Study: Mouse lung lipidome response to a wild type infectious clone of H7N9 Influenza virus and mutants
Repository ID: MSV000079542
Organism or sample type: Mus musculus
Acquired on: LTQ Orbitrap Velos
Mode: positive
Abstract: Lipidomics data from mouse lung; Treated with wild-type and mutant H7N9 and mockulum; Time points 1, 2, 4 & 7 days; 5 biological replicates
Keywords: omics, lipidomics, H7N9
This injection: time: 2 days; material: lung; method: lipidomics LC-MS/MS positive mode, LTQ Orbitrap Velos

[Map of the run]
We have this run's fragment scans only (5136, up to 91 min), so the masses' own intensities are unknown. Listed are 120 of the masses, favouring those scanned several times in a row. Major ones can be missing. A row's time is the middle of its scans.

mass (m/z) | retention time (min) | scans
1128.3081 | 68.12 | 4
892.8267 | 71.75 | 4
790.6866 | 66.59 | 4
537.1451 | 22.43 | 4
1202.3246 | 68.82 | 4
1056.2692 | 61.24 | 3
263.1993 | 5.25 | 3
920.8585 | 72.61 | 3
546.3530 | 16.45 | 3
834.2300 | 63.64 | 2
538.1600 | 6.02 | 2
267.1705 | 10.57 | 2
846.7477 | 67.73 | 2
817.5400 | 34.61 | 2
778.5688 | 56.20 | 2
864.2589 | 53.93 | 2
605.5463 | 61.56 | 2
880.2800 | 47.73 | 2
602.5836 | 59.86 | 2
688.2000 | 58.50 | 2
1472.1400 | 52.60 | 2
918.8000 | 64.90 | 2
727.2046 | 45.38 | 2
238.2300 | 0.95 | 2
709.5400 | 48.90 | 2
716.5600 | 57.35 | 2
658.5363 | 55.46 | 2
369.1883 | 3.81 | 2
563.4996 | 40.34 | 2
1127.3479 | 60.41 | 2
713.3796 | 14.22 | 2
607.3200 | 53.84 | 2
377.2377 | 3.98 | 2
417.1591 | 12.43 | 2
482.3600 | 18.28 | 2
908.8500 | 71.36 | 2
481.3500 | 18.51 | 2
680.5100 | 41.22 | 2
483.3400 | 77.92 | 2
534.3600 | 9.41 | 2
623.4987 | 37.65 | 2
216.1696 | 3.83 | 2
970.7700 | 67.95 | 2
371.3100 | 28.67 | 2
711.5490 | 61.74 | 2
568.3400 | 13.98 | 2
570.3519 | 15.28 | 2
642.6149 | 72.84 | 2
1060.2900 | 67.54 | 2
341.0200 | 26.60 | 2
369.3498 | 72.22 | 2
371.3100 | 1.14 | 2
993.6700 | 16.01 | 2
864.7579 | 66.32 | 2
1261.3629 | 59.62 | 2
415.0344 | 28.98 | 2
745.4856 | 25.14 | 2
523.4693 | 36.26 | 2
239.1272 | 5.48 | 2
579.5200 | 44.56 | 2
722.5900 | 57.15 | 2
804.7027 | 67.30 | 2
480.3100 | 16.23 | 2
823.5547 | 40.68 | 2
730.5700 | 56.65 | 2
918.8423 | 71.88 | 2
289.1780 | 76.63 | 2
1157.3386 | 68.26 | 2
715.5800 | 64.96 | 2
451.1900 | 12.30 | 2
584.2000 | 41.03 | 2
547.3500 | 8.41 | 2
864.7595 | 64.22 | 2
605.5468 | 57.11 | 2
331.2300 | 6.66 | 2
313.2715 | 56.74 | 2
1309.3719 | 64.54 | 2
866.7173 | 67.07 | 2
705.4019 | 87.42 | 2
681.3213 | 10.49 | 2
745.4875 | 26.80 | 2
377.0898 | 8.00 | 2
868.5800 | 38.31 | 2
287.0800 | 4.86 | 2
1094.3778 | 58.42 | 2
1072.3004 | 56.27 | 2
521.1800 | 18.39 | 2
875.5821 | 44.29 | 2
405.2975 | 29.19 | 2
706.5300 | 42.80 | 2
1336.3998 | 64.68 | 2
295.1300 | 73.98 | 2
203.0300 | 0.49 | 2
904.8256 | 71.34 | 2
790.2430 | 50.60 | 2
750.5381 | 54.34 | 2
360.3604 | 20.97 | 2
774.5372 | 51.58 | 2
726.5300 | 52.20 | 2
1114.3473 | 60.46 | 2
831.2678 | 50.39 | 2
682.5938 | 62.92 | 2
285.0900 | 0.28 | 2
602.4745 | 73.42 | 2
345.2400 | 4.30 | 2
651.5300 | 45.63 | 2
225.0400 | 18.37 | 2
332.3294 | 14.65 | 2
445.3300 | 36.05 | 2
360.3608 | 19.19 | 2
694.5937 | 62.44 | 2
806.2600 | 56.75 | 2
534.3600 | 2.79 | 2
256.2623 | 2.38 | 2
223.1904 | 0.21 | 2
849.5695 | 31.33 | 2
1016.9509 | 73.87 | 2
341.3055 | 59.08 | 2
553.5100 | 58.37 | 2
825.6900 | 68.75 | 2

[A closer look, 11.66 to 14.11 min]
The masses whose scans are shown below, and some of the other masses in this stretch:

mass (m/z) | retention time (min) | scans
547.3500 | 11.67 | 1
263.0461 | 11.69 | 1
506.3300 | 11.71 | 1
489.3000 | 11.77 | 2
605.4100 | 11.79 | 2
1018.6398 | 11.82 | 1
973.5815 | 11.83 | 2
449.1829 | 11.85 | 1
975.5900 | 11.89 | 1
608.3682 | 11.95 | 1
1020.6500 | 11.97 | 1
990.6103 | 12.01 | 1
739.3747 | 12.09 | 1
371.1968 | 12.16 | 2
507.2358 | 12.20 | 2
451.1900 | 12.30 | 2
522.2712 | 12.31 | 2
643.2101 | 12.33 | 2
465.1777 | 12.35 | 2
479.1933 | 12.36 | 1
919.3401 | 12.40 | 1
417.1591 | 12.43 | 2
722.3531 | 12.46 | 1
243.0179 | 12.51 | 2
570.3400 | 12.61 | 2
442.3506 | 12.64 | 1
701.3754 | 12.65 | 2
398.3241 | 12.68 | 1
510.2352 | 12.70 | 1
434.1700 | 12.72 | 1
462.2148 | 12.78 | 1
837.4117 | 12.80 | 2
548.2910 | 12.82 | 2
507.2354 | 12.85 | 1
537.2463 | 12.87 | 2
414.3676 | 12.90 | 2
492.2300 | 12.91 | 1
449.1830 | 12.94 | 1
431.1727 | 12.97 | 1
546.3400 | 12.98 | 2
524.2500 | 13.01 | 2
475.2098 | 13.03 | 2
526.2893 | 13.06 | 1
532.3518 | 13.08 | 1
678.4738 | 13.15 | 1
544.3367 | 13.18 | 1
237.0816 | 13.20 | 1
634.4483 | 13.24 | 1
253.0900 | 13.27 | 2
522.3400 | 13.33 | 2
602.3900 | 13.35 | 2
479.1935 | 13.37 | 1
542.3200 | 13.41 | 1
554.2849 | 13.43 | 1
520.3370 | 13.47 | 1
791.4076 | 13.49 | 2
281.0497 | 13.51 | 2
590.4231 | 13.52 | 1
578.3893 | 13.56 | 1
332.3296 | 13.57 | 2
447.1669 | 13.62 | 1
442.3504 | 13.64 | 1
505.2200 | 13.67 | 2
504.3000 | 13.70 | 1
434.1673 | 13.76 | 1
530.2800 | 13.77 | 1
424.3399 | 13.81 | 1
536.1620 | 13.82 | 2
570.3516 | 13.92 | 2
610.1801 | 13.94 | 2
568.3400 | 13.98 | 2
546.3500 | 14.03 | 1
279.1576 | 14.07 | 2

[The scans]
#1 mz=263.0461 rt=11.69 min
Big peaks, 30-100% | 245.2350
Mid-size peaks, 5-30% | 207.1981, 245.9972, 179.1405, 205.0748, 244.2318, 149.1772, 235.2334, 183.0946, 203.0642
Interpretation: Best ion formula, uncertain: C13H12O4P+. A better scan would help confirm this. Much of the strong signal is not assigned to this ion.

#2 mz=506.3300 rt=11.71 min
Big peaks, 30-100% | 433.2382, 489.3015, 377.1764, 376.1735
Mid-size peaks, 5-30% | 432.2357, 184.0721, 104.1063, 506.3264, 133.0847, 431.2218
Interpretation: Fragments with one fitting formula: 104.1063 C5H14NO+.

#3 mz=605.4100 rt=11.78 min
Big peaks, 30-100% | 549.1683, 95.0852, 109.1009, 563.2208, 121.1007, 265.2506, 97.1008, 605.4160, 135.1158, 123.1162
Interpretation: Fragments with one fitting formula: 135.1158 C10H15+, 123.1162 C9H15+, 121.1007 C9H13+, 109.1009 C8H13+, 97.1008 C7H13+, 95.0852 C7H11+.

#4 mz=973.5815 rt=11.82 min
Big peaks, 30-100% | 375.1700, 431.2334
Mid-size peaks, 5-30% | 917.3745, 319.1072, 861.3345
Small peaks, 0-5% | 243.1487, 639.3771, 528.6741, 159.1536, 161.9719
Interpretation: Best ion formula, uncertain: C58H87O8P2+. Confidence 0.83.
Peaks: m/z 319.1072 C17H20O4P+; m/z 375.1700 C21H28O4P+

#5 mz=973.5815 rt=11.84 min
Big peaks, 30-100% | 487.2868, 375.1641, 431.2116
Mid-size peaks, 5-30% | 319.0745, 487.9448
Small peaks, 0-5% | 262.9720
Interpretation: Best ion formula, uncertain: C58H87O8P2+. A better scan would help confirm this. Confidence 0.82.

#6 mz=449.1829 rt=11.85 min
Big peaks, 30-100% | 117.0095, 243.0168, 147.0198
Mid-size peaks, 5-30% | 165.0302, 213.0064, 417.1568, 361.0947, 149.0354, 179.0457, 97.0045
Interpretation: Best ion formula, uncertain: C20H35O7P2+. Confidence 0.58.
Peaks: m/z 97.0045 CH6O3P+; m/z 147.0198 C5H8O3P+; m/z 149.0354 C5H10O3P+; m/z 165.0302 C5H10O4P+; m/z 179.0457 C6H12O4P+; m/z 213.0064 C5H11O5P2+; m/z 243.0168 C6H13O6P2+; m/z 361.0947 C15H23O6P2+ loss of C5H12O; m/z 417.1568 C19H31O6P2+ loss of CH4O

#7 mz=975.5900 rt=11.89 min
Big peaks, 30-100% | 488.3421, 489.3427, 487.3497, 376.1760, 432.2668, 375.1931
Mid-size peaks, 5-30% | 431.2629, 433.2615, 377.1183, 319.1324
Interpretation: Best ion formula, uncertain: C58H87O8P2+. The selected precursor is its M+2 isotope peak. Confidence 0.58.

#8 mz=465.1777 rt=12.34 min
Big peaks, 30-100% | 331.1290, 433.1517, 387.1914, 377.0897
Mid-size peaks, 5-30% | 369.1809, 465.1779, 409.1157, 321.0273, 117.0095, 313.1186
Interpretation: Neutral losses: CH4O to 433.1517, C4H8 to 409.1157. Ranked ion formulas (unconfirmed): C20H35O8P2+, score 0.61. If right, neutral C20H34O8P2, [M+H]+. Under C20H35O8P2+: fragments: 433.1517 C19H31O7P2+, 409.1157 C16H27O8P2+, 377.0897 C15H23O7P2+, 369.1809 C19H30O5P+, 321.0273 C11H15O7P2+, 313.1186 C15H22O5P+.

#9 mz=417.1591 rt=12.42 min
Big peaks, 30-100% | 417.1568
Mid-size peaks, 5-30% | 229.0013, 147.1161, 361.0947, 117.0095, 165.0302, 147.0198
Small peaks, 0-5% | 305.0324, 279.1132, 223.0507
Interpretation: Likely formula C19H30O6P2 ([M+H]+, ion C19H31O6P2+). Confidence 0.81.
Peaks: m/z 147.0198 C5H8O3P+; m/z 147.1161 C11H15+; m/z 223.0507 C11H12O3P+ loss of C8H19O3P; m/z 229.0013 C5H11O6P2+ loss of C14H20; m/z 279.1132 C15H20O3P+ loss of C4H11O3P; m/z 305.0324 C11H15O6P2+ loss of C8H16; m/z 361.0947 C15H23O6P2+ loss of C4H8; m/z 417.1568 C19H31O6P2+ (precursor)
Chance of each structure for C19H30O6P2 [M+H]+: CC(C)(C)c1ccc(OP2OCC3(COP(O)OC3)CO2)c(C(C)(C)C)c1, p=57%; not listed, p=43%

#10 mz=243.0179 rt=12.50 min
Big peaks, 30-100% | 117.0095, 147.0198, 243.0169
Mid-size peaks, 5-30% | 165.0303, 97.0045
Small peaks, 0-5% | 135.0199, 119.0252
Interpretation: Probably not a sample metabolite as such: calcium adduct ion, CaC11H9NO3+. Confidence 0.65.

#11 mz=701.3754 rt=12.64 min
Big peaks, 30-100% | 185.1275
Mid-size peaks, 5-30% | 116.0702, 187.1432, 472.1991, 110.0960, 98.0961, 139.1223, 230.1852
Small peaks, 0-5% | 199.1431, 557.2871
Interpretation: Fragments with one fitting formula: 139.1223 C8H15N2+, 116.0702 C5H10NO2+, 110.0960 C7H12N+, 98.0961 C6H12N+.

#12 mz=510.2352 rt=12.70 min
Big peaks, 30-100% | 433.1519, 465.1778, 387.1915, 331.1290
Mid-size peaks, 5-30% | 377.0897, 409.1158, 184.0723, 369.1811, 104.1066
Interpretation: Neutral losses: C2H7N to 465.1778. Fragments with one fitting formula: 104.1066 C5H14NO+. Ranked ion formulas (unconfirmed): C31H32N3O4+, score 0.42.

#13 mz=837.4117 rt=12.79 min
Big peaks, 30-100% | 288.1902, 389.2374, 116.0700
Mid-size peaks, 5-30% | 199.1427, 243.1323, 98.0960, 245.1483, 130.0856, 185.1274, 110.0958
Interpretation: Fragments with one fitting formula: 130.0856 C6H12NO2+, 116.0700 C5H10NO2+, 110.0958 C7H12N+, 98.0960 C6H12N+.

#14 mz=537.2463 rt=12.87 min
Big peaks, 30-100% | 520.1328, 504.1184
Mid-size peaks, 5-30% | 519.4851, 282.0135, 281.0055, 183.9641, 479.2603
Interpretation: Reads as siloxane background ion. A better scan would help confirm this. Confidence 0.93.

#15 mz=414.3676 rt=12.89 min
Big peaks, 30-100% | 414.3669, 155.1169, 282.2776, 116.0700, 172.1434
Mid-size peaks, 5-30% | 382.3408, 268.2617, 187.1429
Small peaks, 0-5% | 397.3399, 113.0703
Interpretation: Ranked ion formulas (unconfirmed): C23H48N3O3+, score 0.68. If right, neutral C23H47N3O3, [M+H]+. Under C23H48N3O3+: peaks explained: 397.3399 C23H45N2O3+, 382.3408 C22H44N3O2+, 282.2776 C18H36NO+, 268.2617 C17H34NO+, 187.1429 C9H19N2O2+, 172.1434 C8H18N3O+, 155.1169 C8H15N2O+, 116.0700 C5H10NO2+, 113.0703 C5H9N2O+.

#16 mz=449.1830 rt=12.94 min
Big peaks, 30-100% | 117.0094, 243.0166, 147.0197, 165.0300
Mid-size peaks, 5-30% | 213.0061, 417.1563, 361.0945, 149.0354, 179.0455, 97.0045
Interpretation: Best ion formula, uncertain: C20H35O7P2+. Confidence 0.58.
Peaks: m/z 97.0045 CH6O3P+; m/z 147.0197 C5H8O3P+; m/z 149.0354 C5H10O3P+; m/z 165.0300 C5H10O4P+; m/z 179.0455 C6H12O4P+; m/z 213.0061 C5H11O5P2+; m/z 243.0166 C6H13O6P2+; m/z 361.0945 C15H23O6P2+ loss of C5H12O; m/z 417.1563 C19H31O6P2+ loss of CH4O

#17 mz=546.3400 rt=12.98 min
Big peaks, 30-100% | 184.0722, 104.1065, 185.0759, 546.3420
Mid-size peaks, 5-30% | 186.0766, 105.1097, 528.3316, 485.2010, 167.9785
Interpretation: Neutral losses: H2O to 528.3316. Fragments with one fitting formula: 104.1065 C5H14NO+.

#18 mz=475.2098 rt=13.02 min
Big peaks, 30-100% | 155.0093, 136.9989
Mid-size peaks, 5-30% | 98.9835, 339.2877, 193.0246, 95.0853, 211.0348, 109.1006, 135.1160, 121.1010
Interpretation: Fragments with one fitting formula: 135.1160 C10H15+, 121.1010 C9H13+, 109.1006 C8H13+, 95.0853 C7H11+. Ranked ion formulas (unconfirmed): C24H36NaO6S+, score 0.22.

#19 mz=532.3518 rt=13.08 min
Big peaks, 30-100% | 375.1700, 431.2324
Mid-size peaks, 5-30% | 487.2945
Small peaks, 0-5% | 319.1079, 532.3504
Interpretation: Neutral losses: C2H7N to 487.2945. Ranked ion formulas (unconfirmed): C31H51NO4P+, score 0.36.

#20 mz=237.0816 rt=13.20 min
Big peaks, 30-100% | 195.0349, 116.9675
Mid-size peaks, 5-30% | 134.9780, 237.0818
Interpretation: Reads as inorganic or metal-containing ion. Confidence 0.93.

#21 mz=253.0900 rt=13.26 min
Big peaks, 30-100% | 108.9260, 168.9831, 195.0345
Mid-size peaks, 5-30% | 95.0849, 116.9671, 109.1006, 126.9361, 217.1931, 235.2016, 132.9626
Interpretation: Fragments with one fitting formula: 109.1006 C8H13+, 95.0849 C7H11+.

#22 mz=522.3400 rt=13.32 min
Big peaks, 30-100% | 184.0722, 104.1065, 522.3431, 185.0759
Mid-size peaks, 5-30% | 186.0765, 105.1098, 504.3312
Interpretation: Neutral losses: H2O to 504.3312. Fragments with one fitting formula: 104.1065 C5H14NO+.

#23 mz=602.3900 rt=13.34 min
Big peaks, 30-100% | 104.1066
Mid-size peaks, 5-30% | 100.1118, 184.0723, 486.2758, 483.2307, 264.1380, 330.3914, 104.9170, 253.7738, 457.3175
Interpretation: Fragments with one fitting formula: 104.1066 C5H14NO+, 100.1118 C6H14N+.

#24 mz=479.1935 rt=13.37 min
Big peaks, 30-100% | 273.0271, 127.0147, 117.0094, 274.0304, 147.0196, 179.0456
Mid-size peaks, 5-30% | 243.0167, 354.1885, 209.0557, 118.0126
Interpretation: Best ion formula, uncertain: C21H37O8P2+. A better scan would help confirm this. Confidence 0.67.
Peaks: m/z 127.0147 C2H8O4P+; m/z 147.0196 C5H8O3P+; m/z 179.0456 C6H12O4P+; m/z 209.0557 C7H14O5P+; m/z 243.0167 C6H13O6P2+; m/z 273.0271 C7H15O7P2+

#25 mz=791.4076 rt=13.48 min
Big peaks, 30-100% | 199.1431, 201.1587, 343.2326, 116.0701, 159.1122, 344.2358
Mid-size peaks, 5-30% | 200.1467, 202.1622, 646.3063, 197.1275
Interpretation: Fragments with one fitting formula: 159.1122 C7H15N2O2+, 116.0701 C5H10NO2+.

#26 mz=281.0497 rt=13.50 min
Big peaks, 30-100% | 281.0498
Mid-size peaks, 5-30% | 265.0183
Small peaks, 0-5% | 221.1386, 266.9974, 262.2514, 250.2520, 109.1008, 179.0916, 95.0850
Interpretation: No confident match or formula.

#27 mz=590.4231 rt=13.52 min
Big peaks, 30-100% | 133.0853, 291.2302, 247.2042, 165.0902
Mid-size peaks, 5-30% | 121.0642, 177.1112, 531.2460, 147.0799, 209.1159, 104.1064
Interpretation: Tentatively CCCCCCCCCc1ccc(OCCOCCOCCOCCOCCOCCOCCOCCO)cc1 or a related isomer (C31H56O9, [M+NH4]+). Confidence 0.52.
Peaks: m/z 121.0642 C8H9O+; m/z 147.0799 C10H11O+; m/z 165.0902 C10H13O2+; m/z 209.1159 C12H17O3+; m/z 247.2042 C17H27O+; m/z 291.2302 C19H31O2+
Chance of each structure for C31H56O9 [M+NH4]+: CCCCCCCCCc1ccc(OCCOCCOCCOCCOCCOCCOCCOCCO)cc1, p=23%; CCCCCCC(C)(C)c1ccc(OCCOCCOCCOCCOCCOCCOCCOCCO)cc1, p=8%; CCCCC(CCCC)c1ccc(OCCOCCOCCOCCOCCOCCOCCOCCO)cc1, p=4%; CCC(C)CCC(CC)c1ccc(OCCOCCOCCOCCOCCOCCOCCOCCO)cc1, p=4%; not listed, p=61%

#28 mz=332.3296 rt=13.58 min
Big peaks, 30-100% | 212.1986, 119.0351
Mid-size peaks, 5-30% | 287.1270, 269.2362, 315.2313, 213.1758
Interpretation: The ion is C23H42N+. A better scan would help confirm this. Much of the strong signal is not assigned to this ion.

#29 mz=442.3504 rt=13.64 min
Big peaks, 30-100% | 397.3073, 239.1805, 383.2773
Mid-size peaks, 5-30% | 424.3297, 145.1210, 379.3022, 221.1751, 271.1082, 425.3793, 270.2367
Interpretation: Neutral losses: C3H9N to 383.2773.

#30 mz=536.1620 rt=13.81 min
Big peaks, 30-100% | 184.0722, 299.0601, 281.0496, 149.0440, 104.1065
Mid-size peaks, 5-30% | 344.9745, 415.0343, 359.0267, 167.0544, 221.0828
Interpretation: Fragments with one fitting formula: 149.0440 C5H9O5+, 104.1065 C5H14NO+.

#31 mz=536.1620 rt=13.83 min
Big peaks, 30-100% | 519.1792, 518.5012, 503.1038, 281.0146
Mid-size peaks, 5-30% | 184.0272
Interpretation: Reads as siloxane background ion. A better scan would help confirm this. Confidence 0.93.

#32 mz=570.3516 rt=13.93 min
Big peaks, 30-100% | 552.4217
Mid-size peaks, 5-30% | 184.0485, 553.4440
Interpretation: The ion is C30H53NO7P+. A better scan would help confirm this. Much of the strong signal is not assigned to this ion.

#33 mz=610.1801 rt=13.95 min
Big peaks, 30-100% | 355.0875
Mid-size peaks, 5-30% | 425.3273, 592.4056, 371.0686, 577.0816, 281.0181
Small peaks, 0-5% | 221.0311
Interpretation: Reads as siloxane background ion. A better scan would help confirm this. Confidence 0.93.

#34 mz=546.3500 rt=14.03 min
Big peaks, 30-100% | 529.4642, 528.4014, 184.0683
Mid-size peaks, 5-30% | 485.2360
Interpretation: Best ion formula, uncertain: C26H54NNaO7P+. A better scan would help confirm this. Much of the strong signal is not assigned to this ion.

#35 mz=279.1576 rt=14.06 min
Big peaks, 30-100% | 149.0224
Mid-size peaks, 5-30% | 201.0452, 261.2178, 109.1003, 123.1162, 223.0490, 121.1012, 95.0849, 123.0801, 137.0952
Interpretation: Likely formula C16H22O4 ([M+H]+, ion C16H23O4+). Confidence 0.97.
Peaks: m/z 95.0849 C7H11+ loss of C9H12O4; m/z 109.1003 C8H13+ loss of C8H10O4; m/z 121.1012 C9H13+ loss of C7H10O4; m/z 123.0801 C8H11O+ loss of C8H12O3; m/z 123.1162 C9H15+ loss of C7H8O4; m/z 137.0952 C9H13O+ loss of C7H10O3; m/z 149.0224 C8H5O3+ loss of C8H18O

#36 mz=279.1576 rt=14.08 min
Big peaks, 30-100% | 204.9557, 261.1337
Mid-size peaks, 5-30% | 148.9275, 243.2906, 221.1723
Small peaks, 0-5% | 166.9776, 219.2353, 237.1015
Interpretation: The ion is C16H23O4+. A better scan would help confirm this. Much of the strong signal is not assigned to this ion.

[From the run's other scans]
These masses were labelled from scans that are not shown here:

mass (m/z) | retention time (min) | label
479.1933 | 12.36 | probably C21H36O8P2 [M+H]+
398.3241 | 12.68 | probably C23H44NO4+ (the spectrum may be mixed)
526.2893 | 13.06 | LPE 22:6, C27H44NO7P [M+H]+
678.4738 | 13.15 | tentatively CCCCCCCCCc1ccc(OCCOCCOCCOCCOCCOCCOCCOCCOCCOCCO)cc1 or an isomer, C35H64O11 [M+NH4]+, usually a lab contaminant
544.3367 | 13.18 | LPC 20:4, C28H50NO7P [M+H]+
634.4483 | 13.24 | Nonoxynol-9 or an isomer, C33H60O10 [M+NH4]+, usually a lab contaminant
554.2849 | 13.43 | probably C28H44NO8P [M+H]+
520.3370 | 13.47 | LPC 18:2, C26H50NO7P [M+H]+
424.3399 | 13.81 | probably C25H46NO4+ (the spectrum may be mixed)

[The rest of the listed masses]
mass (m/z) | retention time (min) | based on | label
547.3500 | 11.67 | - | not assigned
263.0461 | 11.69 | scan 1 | tentatively C13H12O4P+ (the spectrum may be mixed)
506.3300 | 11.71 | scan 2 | not assigned
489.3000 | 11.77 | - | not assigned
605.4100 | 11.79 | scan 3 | not assigned
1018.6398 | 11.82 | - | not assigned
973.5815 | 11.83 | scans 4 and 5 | tentatively C58H87O8P2+
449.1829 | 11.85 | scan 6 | tentatively C20H35O7P2+
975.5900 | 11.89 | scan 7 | perhaps an isotope peak of C58H87O8P2+
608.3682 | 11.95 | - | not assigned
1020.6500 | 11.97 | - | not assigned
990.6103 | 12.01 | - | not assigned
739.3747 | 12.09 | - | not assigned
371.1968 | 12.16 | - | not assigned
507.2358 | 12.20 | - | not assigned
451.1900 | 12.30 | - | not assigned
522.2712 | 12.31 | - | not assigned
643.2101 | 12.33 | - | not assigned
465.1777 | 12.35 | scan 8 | not assigned
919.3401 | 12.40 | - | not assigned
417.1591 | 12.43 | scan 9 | probably C19H30O6P2 [M+H]+
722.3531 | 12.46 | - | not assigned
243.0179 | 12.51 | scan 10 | probably a calcium adduct ion
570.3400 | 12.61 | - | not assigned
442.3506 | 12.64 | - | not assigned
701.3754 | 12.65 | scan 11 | not assigned
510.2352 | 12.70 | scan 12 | not assigned
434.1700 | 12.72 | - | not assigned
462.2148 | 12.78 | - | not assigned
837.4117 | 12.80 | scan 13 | not assigned
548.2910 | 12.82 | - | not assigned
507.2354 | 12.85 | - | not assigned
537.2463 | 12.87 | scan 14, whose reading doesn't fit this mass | not assigned
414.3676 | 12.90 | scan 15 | not assigned
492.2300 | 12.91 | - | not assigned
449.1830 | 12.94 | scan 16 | tentatively C20H35O7P2+
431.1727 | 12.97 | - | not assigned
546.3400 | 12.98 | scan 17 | not assigned
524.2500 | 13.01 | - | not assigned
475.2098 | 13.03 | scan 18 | not assigned
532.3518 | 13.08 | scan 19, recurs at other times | not assigned (perhaps background, or a peak's tail)
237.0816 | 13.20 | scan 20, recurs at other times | probably an inorganic or metal-containing ion (perhaps background, or a peak's tail)
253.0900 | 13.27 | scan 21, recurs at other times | not assigned (perhaps background, or a peak's tail)
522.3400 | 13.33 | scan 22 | not assigned
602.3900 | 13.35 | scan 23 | not assigned
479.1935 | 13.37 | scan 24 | tentatively C21H37O8P2+
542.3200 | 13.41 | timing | probably [M+Na]+ of the molecule that gives 520.3370 (LPC 18:2)
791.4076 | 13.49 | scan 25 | not assigned
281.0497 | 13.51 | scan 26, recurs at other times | not assigned (perhaps background, or a peak's tail)
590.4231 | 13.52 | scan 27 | tentatively CCCCCCCCCc1ccc(OCCOCCOCCOCCOCCOCCOCCOCCO)cc1 or an isomer, C31H56O9 [M+NH4]+, usually a lab contaminant
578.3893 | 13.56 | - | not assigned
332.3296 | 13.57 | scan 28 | probably C23H42N+ (the spectrum may be mixed)
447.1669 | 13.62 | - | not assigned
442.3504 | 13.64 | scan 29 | not assigned
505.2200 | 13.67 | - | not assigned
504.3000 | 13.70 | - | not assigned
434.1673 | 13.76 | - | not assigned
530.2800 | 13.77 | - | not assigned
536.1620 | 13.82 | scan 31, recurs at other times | probably a siloxane background ion (perhaps background, or a peak's tail)
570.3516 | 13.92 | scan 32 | probably C30H53NO7P+ (the spectrum may be mixed)
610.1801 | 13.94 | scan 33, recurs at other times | probably a siloxane background ion (perhaps background, or a peak's tail)
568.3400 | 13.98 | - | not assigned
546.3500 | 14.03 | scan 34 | tentatively C26H54NNaO7P+ (the spectrum may be mixed)
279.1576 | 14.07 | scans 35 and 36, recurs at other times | probably C16H22O4 [M+H]+ (perhaps background, or a peak's tail)

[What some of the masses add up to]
- At 13.47 min, 2 masses probably come from one molecule, LPC 18:2 (C26H50NO7P): 520.3370 [M+H]+ and 542.3200 [M+Na]+.